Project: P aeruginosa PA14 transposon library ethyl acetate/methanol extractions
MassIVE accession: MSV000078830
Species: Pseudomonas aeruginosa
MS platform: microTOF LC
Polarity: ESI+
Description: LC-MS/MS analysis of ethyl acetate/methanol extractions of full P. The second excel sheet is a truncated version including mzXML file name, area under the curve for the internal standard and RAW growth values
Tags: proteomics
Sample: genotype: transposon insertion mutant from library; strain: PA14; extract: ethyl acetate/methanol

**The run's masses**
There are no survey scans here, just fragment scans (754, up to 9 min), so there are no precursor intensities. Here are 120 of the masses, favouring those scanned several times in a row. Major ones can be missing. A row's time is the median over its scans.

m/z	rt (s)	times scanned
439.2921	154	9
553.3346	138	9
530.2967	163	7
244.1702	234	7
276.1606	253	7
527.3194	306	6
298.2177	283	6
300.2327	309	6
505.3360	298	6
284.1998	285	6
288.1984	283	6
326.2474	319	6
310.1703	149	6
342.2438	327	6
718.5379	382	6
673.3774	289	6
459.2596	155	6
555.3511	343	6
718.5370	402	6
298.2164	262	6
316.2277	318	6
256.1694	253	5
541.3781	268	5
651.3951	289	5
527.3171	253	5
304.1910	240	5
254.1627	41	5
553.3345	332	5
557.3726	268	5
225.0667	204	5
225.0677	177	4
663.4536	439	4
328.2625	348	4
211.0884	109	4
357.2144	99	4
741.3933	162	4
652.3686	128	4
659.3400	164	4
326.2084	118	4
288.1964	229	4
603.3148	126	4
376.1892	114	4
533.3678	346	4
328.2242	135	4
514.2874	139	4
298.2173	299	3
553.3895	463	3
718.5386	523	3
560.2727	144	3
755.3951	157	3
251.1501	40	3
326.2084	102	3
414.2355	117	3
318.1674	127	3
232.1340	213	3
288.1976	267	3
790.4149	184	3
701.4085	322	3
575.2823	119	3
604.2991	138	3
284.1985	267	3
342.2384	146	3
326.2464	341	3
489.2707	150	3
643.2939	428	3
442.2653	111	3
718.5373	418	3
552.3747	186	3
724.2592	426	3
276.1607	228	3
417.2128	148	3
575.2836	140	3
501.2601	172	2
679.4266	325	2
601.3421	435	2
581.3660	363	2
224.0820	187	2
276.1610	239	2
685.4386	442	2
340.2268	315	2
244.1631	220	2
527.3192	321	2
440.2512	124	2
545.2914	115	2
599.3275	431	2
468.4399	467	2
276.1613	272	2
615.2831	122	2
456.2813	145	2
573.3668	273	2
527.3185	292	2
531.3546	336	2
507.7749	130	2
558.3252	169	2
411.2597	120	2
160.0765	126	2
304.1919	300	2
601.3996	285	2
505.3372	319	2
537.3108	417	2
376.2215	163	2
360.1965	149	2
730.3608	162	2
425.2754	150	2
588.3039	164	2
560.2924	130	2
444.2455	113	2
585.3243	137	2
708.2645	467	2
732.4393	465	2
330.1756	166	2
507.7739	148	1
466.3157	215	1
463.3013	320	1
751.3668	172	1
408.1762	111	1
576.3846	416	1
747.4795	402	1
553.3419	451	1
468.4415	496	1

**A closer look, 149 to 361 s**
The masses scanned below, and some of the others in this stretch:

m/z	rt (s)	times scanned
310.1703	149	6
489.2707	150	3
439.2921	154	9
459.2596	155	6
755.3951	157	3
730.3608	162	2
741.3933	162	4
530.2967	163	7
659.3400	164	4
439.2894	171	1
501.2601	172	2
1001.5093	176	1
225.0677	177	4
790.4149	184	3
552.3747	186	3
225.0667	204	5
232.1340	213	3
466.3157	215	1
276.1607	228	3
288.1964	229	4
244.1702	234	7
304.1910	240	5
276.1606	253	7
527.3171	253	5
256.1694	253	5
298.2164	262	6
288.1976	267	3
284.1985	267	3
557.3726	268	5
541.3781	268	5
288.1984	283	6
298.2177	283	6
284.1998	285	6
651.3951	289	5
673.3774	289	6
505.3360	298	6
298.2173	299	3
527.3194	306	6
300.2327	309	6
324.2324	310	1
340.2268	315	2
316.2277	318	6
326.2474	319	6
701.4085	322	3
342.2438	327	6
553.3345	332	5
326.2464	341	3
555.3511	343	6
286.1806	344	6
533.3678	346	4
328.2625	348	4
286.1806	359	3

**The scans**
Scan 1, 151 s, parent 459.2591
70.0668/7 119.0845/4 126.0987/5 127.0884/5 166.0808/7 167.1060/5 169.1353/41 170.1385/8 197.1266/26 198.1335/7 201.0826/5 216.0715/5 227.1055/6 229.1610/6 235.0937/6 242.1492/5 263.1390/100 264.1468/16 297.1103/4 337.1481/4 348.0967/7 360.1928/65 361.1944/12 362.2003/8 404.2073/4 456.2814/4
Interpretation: Likely formula C24H34N4O5 ([M+H]+, ion C24H35N4O5+). Likely class: Polypeptides.
Possible structures for C24H34N4O5 [M+H]+ (probability):
CC(C)C(N)C(=O)N1CCCC1C(=O)N1CCCC1C(=O)NC(Cc1ccccc1)C(=O)O (in silico) (0.23)
not listed (0.77)
Fragment ions:
360.1928 = C19H26N3O4+
337.1481 = C15H21N4O5+
297.1103 = C18H17O4+
263.1390 = C14H19N2O3+
242.1492 = C11H20N3O3+
235.0937 = C13H15O4+
229.1610 = C16H21O+
227.1055 = C15H15O2+
169.1353 = C9H17N2O+
167.1060 = C10H15O2+
166.0808 = C4H12N3O4+
127.0884 = C6H11N2O+
119.0845 = C9H11+
70.0668 = C4H8N+

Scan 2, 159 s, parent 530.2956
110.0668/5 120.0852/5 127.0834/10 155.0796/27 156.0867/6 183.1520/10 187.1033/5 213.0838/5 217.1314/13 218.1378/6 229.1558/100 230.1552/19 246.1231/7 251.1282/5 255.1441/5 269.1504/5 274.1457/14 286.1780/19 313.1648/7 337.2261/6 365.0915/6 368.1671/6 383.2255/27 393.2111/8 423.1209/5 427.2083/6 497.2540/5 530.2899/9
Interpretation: Likely formula C27H39N5O6 ([M+H]+, ion C27H40N5O6+). Likely class: Polypeptides.
Possible structures for C27H39N5O6 [M+H]+ (probability):
CCC(C)C(NC(=O)C1CCCN1C(=O)CNC(=O)C1CCCN1C(=O)C(N)Cc1ccccc1)C(=O)O (0.38)
CC(C)CC(NC(=O)C1CCCN1C(=O)CNC(=O)C1CCCN1C(=O)C(N)Cc1ccccc1)C(=O)O (in silico) (0.12)
not listed (0.50)
Fragment ions:
393.2111 = C19H29N4O5+
368.1671 = C25H22NO2+
274.1457 = C16H20NO3+
255.1441 = C11H19N4O3+
246.1231 = C13H16N3O2+
230.1552 = C15H20NO+
229.1558 = C11H21N2O3+
213.0838 = C4H13N4O6+
156.0867 = C5H10N5O+

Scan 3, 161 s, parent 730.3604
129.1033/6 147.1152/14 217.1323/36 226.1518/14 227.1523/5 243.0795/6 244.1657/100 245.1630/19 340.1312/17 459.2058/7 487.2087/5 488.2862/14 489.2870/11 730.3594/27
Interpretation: Likely formula C35H51N7O8S ([M+H]+, ion C35H52N7O8S+). Likely class: Polypeptides.
Possible structures for C35H51N7O8S [M+H]+ (probability):
CSCCC(NC(=O)C1CCC(=O)N1)C(=O)N1CCCC1C(=O)NC(Cc1ccccc1)C(=O)N1CCCC1C(=O)NC(CCCCN)C(=O)O (in silico) (0.22)
not listed (0.78)
Fragment ions:
730.3594 = C35H52N7O8S+ (precursor)
244.1657 = C11H22N3O3+
226.1518 = C6H20N5O4+
217.1323 = C13H17N2O+
147.1152 = C11H15+
129.1033 = C6H13N2O+

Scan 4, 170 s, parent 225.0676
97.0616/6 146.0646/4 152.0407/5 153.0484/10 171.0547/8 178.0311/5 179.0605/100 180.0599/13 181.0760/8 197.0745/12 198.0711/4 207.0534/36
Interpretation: phenazine-1-carboxylic acid, O=C(O)c1cccc2nc3ccccc3nc12; C13H8N2O2, [M+H]+. No standard was run. Likely class: Diazanaphthalenes.
Possible structures for C13H8N2O2 [M+H]+ (probability):
phenazine-1-carboxylic acid, O=C(O)c1cccc2nc3ccccc3nc12 (0.93)
not listed (0.07)
Fragment ions:
207.0534 = C13H7N2O+
181.0760 = C12H9N2+
179.0605 = C12H7N2+
171.0547 = C10H7N2O+

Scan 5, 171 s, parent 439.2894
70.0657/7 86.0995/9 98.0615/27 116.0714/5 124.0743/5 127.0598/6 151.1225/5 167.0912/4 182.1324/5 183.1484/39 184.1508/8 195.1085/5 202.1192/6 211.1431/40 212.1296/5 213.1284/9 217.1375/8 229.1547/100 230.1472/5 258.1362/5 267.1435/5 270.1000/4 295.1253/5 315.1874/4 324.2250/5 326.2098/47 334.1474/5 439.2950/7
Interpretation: Likely formula C22H38N4O5 ([M+H]+, ion C22H39N4O5+). Likely class: Polypeptides.
Possible structures for C22H38N4O5 [M+H]+ (probability):
CC(C)CC(N)C(=O)N1CCCC1C(=O)N1CCCC1C(=O)NC(CC(C)C)C(=O)O (0.13)
CCC(C)C(N)C(=O)N1CCCC1C(=O)N1CCCC1C(=O)NC(CC(C)C)C(=O)O (in silico) (0.06)
CCC(C)C(N)C(=O)N1CCCC1C(=O)N1CCCC1C(=O)NC(C(=O)O)C(C)CC (in silico) (0.05)
CCC(C)C(NC(=O)C1CCCN1C(=O)C1CCCN1C(=O)C(N)CC(C)C)C(=O)O (in silico) (0.04)
not listed (0.72)
Fragment ions:
439.2950 = C22H39N4O5+ (precursor)
324.2250 = C17H30N3O3+
295.1253 = C14H19N2O5+
267.1435 = C12H19N4O3+
258.1362 = C12H20NO5+
230.1472 = C10H20N3O3+
229.1547 = C11H21N2O3+
213.1284 = C15H17O+
212.1296 = C11H18NO3+
211.1431 = C11H19N2O2+
202.1192 = C8H16N3O3+
195.1085 = C5H15N4O4+
183.1484 = C10H19N2O+
151.1225 = C9H15N2+
127.0598 = C4H7N4O+
116.0714 = C5H10NO2+
98.0615 = C5H8NO+
70.0657 = C4H8N+

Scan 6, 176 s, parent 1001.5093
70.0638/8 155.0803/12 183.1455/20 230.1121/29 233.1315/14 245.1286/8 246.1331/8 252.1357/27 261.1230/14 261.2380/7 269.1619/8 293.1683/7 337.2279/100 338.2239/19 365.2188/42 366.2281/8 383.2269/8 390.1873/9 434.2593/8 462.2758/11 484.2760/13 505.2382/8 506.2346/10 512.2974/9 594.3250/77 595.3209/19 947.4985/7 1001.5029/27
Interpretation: Likely formula C50H68N10O12 ([M+H]+, ion C50H69N10O12+).
Possible structures for C50H68N10O12 [M+H]+ (probability):
CCC(C)C(NC(=O)C1CCCN1C(=O)CNC(=O)C1CCCN1C(=O)C(Cc1ccccc1)NC(=O)C1CCCN1C(=O)C(N)Cc1ccc(O)cc1)C(=O)N1CCCC1C(=O)NC(CC(N)=O)C(=O)O (0.48)
not listed (0.52)
Fragment ions:
1001.5029 = C50H69N10O12+ (precursor)
947.4985 = C47H67N10O11+
261.2380 = C11H29N6O+
233.1315 = C18H17+
70.0638 = C4H8N+

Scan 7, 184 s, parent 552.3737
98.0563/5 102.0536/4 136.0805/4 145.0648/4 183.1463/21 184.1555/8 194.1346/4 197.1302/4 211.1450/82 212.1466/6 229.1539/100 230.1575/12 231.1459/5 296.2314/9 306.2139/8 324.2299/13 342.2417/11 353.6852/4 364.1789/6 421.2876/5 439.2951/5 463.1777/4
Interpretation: Likely formula C28H49N5O6 ([M+H]+, ion C28H50N5O6+).
Possible structures for C28H49N5O6 [M+H]+ (probability):
CC(C)CC(N)C(=O)N1CCCC1C(=O)NC(CC(C)C)C(=O)N1CCCC1C(=O)NC(CC(C)C)C(=O)O (0.17)
CCC(C)C(N)C(=O)N1CCCC1C(=O)NC(C(=O)N1CCCC1C(=O)NC(C(=O)O)C(C)CC)C(C)CC (in silico) (0.16)
not listed (0.67)
Fragment ions:
421.2876 = C27H37N2O2+
364.1789 = C19H26NO6+
324.2299 = C17H30N3O3+
231.1459 = C9H19N4O3+
229.1539 = C11H21N2O3+
211.1450 = C11H19N2O2+
184.1555 = C8H18N5+
145.0648 = C10H9O+

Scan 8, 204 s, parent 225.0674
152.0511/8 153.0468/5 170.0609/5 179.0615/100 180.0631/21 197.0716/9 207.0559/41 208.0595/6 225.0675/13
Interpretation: phenazine-1-carboxylic acid, O=C(O)c1cccc2nc3ccccc3nc12; C13H8N2O2, [M+H]+. No standard was run. Likely class: Diazanaphthalenes.
Possible structures for C13H8N2O2 [M+H]+ (probability):
phenazine-1-carboxylic acid, O=C(O)c1cccc2nc3ccccc3nc12 (0.96)
not listed (0.04)
Fragment ions:
225.0675 = C13H9N2O2+ (precursor)
207.0559 = C13H7N2O+
197.0716 = C12H9N2O+
179.0615 = C12H7N2+
170.0609 = C11H8NO+
152.0511 = C11H6N+

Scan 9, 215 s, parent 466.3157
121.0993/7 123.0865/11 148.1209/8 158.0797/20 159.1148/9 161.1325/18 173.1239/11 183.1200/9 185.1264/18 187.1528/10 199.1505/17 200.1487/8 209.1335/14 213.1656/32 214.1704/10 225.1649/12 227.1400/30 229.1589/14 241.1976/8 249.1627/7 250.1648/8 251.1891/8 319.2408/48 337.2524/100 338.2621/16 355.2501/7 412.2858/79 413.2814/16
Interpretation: Ion formula C26H44NO6+; adduct and structure open. Likely class: Steroids and steroid derivatives.
Fragment ions:
412.2858 = C26H38NO3+
355.2501 = C20H35O5+
337.2524 = C24H33O+
319.2408 = C24H31+
250.1648 = C11H24NO5+
249.1627 = C19H21+
241.1976 = C18H25+
229.1589 = C16H21O+
225.1649 = C17H21+
213.1656 = C16H21+
209.1335 = C16H17+
161.1325 = C12H17+
158.0797 = C7H12NO3+
121.0993 = C9H13+

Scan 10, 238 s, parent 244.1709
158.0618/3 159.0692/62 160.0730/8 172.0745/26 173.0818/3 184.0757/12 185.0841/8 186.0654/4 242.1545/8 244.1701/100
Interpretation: HHQ, CCCCCCCc1cc(=O)c2ccccc2[nH]1; C16H21NO, [M+H]+. No standard was run. Likely class: Quinolines and derivatives.
Possible structures for C16H21NO [M+H]+ (probability):
HHQ, CCCCCCCc1cc(=O)c2ccccc2[nH]1 (0.96)
not listed (0.04)
Fragment ions:
244.1701 = C16H22NO+ (precursor)
172.0745 = C11H10NO+ (*CCc1cc(=O)c2ccccc2[nH]1)
158.0618 = C10H8NO+ (*Cc1cc(=O)c2ccccc2[nH]1)

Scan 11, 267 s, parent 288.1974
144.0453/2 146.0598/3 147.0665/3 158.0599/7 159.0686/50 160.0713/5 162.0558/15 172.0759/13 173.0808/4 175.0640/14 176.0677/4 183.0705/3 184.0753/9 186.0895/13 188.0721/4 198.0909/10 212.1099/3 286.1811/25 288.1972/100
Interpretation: Ion formula C18H26NO2+; adduct and structure open. Likely class: Quinolines and derivatives.
Fragment ions:
288.1972 = C18H26NO2+ (precursor)
188.0721 = C11H10NO2+
186.0895 = C12H12NO+
172.0759 = C11H10NO+
162.0558 = C9H8NO2+
158.0599 = C10H8NO+
146.0598 = C9H8NO+
144.0453 = C9H6NO+

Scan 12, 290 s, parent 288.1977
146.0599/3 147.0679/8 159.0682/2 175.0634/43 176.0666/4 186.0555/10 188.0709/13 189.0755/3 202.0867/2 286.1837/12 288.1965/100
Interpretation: Ion formula C18H26NO2+; adduct and structure open. Likely class: Quinolines and derivatives.
Fragment ions:
288.1965 = C18H26NO2+ (precursor)
202.0867 = C12H12NO2+
188.0709 = C11H10NO2+
146.0599 = C9H8NO+

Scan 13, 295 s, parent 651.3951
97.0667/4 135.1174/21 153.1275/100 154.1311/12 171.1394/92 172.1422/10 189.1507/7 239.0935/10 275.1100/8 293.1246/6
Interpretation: Ion formula C32H59O13+; adduct and structure open. Likely class: Fatty Acyls.
Fragment ions:
293.1246 = C12H21O8+
275.1100 = C12H19O7+
239.0935 = C12H15O5+
189.1507 = C10H21O3+
171.1394 = C10H19O2+
153.1275 = C10H17O+
135.1174 = C10H15+

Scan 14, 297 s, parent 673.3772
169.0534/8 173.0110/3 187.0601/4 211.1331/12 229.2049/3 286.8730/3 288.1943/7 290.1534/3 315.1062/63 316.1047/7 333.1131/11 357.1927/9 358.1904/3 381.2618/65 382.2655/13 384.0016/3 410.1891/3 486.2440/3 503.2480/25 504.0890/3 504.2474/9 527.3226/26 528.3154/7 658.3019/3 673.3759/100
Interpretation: [M+Na]+ of C32H58O13; a weak lead is Rha-Rha-C10-C10, CCCCCCCC(CC(=O)O)OC(=O)CC(CCCCCCC)OC1OC(C)C(O)C(O)C1OC1OC(C)C(O)C(O)C1O or something close to it. Likely class: Fatty Acyls.
Fragment ions:
673.3759 = C32H58NaO13+ (precursor)
357.1927 = C18H29O7+
211.1331 = C12H19O3+
187.0601 = C8H11O5+

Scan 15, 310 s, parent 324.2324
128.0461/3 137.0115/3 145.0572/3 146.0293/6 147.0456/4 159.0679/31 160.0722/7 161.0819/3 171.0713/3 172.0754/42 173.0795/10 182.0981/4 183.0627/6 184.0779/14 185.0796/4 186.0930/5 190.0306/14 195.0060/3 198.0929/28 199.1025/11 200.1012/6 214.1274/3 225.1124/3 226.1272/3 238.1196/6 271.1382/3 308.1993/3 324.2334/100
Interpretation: Ion formula C22H30NO+; adduct and structure open. Likely class: Quinolines and derivatives.
Fragment ions:
324.2334 = C22H30NO+ (precursor)
308.1993 = C21H26NO+
198.0929 = C13H12NO+
186.0930 = C12H12NO+
182.0981 = C13H12N+
172.0754 = C11H10NO+

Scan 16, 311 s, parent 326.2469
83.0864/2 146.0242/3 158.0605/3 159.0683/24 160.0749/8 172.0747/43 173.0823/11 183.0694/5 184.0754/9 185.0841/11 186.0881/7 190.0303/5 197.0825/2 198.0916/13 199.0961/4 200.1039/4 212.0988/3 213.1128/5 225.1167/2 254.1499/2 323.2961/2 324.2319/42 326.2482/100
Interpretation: Likely formula C22H31NO ([M+H]+, ion C22H32NO+). Likely class: Quinolines and derivatives.
Fragment ions:
326.2482 = C22H32NO+ (precursor)
198.0916 = C13H12NO+
184.0754 = C12H10NO+
172.0747 = C11H10NO+
160.0749 = C10H10NO+
158.0605 = C10H8NO+
83.0864 = C6H11+

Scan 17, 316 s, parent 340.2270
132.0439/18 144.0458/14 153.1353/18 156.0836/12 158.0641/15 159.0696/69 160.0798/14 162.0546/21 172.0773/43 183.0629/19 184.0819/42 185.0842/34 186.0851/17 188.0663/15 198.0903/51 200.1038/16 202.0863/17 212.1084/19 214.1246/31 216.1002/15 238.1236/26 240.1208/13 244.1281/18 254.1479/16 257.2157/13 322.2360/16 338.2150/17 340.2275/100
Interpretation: Ion formula C22H30NO2+; adduct and structure open.
Fragment ions:
340.2275 = C22H30NO2+ (precursor)
238.1236 = C16H16NO+
216.1002 = C13H14NO2+
214.1246 = C14H16NO+
212.1084 = C14H14NO+
202.0863 = C12H12NO2+
198.0903 = C13H12NO+
172.0773 = C11H10NO+
162.0546 = C9H8NO2+
144.0458 = C9H6NO+
132.0439 = C8H6NO+

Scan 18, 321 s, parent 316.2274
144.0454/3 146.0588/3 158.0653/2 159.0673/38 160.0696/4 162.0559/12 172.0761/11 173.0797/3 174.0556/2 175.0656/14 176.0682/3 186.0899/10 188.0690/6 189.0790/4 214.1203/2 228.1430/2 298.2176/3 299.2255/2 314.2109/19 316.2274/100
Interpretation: Likely formula C20H29NO2 ([M+H]+, ion C20H30NO2+). Likely class: Quinolines and derivatives.
Possible structures for C20H29NO2 [M+H]+ (probability):
1-hydroxy-2-undecylquinolin-4-one, CCCCCCCCCCCc1cc(=O)c2ccccc2n1O (0.50)
3-hydroxy-2-undecyl-1H-quinolin-4-one, CCCCCCCCCCCc1[nH]c2ccccc2c(=O)c1O (0.07)
2-decyl-1-hydroxy-3-methylquinolin-4-one, CCCCCCCCCCc1c(C)c(=O)c2ccccc2n1O (0.04)
not listed (0.39)
Fragment ions:
316.2274 = C20H30NO2+ (precursor)
298.2176 = C20H28NO+
214.1203 = C14H16NO+
188.0690 = C11H10NO2+
186.0899 = C12H12NO+
174.0556 = C10H8NO2+
172.0761 = C11H10NO+
162.0559 = C9H8NO2+
146.0588 = C9H8NO+
144.0454 = C9H6NO+

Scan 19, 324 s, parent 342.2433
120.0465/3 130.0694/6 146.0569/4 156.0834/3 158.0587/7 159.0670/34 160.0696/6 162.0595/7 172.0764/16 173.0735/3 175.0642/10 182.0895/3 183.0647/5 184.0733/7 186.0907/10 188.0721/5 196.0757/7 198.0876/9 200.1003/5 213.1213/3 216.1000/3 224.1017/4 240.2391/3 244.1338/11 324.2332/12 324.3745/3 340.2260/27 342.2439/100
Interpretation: Likely formula C22H31NO2 ([M+H]+, ion C22H32NO2+). Likely class: Quinolines and derivatives.
Possible structures for C22H31NO2 [M+H]+ (probability):
CCCCCCCCC=CCCCc1cc(O)c2ccccc2[n+]1[O-] (in silico) (0.10)
not listed (0.90)
Fragment ions:
342.2439 = C22H32NO2+ (precursor)
324.2332 = C22H30NO+
244.1338 = C15H18NO2+
216.1000 = C13H14NO2+
188.0721 = C11H10NO2+
186.0907 = C12H12NO+
172.0764 = C11H10NO+
158.0587 = C10H8NO+

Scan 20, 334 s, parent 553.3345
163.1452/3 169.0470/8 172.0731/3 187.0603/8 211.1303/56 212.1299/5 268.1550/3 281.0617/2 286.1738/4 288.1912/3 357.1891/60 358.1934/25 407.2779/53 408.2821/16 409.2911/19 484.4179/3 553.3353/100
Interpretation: Likely formula C28H50O9 ([M+Na]+, ion C28H50NaO9+). Likely class: Fatty Acyls.
Possible structures for C28H50O9 [M+Na]+ (probability):
CCCCCCC=CCC(CC(=O)OC(CCCCCCC)CC(=O)O)OC1OC(C)C(O)C(O)C1O (0.12)
CCCCCCCC=CC(CC(=O)O)OC(=O)CC(CCCCCCC)OC1OC(C)C(O)C(O)C1O (in silico) (0.11)
not listed (0.77)
Fragment ions:
553.3353 = C28H50NaO9+ (precursor)
187.0603 = C8H11O5+
169.0470 = C6H10NaO4+

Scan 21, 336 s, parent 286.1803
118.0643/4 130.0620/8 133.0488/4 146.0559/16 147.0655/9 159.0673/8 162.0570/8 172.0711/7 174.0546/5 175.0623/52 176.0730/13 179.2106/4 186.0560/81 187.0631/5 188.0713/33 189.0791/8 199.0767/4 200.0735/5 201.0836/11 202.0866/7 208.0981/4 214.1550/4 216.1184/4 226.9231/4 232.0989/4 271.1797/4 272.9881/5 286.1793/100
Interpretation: Likely formula C18H23NO2 ([M+H]+, ion C18H24NO2+). Likely class: Quinolines and derivatives.
Fragment ions:
286.1793 = C18H24NO2+ (precursor)
202.0866 = C12H12NO2+
199.0767 = C13H11O2+
188.0713 = C11H10NO2+
186.0560 = C11H8NO2+
174.0546 = C10H8NO2+
118.0643 = C8H8N+

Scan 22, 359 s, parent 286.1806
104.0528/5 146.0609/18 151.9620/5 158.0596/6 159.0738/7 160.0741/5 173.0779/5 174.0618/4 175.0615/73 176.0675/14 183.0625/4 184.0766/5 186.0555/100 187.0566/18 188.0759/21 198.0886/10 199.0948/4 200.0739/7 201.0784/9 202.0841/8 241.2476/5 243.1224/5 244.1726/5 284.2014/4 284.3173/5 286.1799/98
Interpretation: Likely formula C18H23NO2 ([M+H]+, ion C18H24NO2+). Likely class: Quinolines and derivatives.
Fragment ions:
286.1799 = C18H24NO2+ (precursor)
202.0841 = C12H12NO2+
186.0555 = C11H8NO2+
184.0766 = C12H10NO+
160.0741 = C10H10NO+
158.0596 = C10H8NO+
146.0609 = C9H8NO+

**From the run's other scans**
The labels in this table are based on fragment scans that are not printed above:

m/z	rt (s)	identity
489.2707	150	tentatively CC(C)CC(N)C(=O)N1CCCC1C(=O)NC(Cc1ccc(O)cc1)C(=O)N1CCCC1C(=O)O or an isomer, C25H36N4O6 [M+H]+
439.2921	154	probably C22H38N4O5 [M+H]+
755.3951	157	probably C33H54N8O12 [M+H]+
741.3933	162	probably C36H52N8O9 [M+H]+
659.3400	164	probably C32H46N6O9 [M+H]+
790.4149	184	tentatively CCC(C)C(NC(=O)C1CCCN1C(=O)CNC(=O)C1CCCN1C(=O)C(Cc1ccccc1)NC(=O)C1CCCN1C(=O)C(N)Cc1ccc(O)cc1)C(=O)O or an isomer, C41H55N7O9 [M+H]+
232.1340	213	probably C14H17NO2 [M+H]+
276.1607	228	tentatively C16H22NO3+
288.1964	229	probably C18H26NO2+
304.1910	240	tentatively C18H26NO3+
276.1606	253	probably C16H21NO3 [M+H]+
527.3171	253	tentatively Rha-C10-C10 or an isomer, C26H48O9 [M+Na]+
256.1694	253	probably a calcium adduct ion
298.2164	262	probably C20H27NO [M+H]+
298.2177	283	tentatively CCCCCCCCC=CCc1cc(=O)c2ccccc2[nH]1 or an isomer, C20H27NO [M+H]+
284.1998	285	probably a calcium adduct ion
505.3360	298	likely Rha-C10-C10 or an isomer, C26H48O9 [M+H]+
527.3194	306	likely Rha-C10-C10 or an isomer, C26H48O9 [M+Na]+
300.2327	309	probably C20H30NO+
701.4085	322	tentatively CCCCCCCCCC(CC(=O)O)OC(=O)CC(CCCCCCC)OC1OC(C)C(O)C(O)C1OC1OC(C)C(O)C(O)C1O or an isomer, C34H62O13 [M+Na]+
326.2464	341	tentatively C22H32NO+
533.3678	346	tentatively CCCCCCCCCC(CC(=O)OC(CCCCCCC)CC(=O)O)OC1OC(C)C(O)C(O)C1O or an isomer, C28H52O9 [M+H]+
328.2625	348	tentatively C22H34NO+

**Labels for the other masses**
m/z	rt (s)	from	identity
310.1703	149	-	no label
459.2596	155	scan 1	probably C24H34N4O5 [M+H]+
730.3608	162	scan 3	probably C35H51N7O8S [M+H]+
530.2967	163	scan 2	probably C27H39N5O6 [M+H]+
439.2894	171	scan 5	probably C22H38N4O5 [M+H]+
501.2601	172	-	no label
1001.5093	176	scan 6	probably C50H68N10O12 [M+H]+
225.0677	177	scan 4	phenazine-1-carboxylic acid, C13H8N2O2 [M+H]+
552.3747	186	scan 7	probably C28H49N5O6 [M+H]+
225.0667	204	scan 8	phenazine-1-carboxylic acid, C13H8N2O2 [M+H]+
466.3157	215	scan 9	C26H44NO6+
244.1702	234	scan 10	HHQ, C16H21NO [M+H]+
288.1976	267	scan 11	C18H26NO2+
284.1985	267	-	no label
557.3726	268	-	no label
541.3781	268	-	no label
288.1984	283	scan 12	C18H26NO2+
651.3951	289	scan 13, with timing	probably [M+H]+ of the molecule that gives 673.3774 (tentatively Rha-Rha-C10-C10 or an isomer)
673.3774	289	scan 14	tentatively Rha-Rha-C10-C10 or an isomer, C32H58O13 [M+Na]+
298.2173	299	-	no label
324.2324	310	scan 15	C22H30NO+
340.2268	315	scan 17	C22H30NO2+
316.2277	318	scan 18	probably C20H29NO2 [M+H]+
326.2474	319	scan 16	probably C22H31NO [M+H]+
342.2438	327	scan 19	probably C22H31NO2 [M+H]+
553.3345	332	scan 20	probably C28H50O9 [M+Na]+
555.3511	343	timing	probably [M+Na]+ of the molecule that gives 533.3678 (C28H52O9)
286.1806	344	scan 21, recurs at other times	probably C18H23NO2 [M+H]+ (perhaps background, or a peak's tail)
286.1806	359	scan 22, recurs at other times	probably C18H23NO2 [M+H]+ (perhaps background, or a peak's tail)

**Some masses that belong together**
- At 289 s, 2 masses probably come from one molecule, tentatively Rha-Rha-C10-C10 or an isomer (C32H58O13): 673.3774 [M+Na]+ and 651.3951 [M+H]+.
- At 346 s, 2 masses probably come from one molecule, tentatively CCCCCCCCCC(CC(=O)OC(CCCCCCC)CC(=O)O)OC1OC(C)C(O)C(O)C1O or an isomer (C28H52O9): 533.3678 [M+H]+ and 555.3511 [M+Na]+.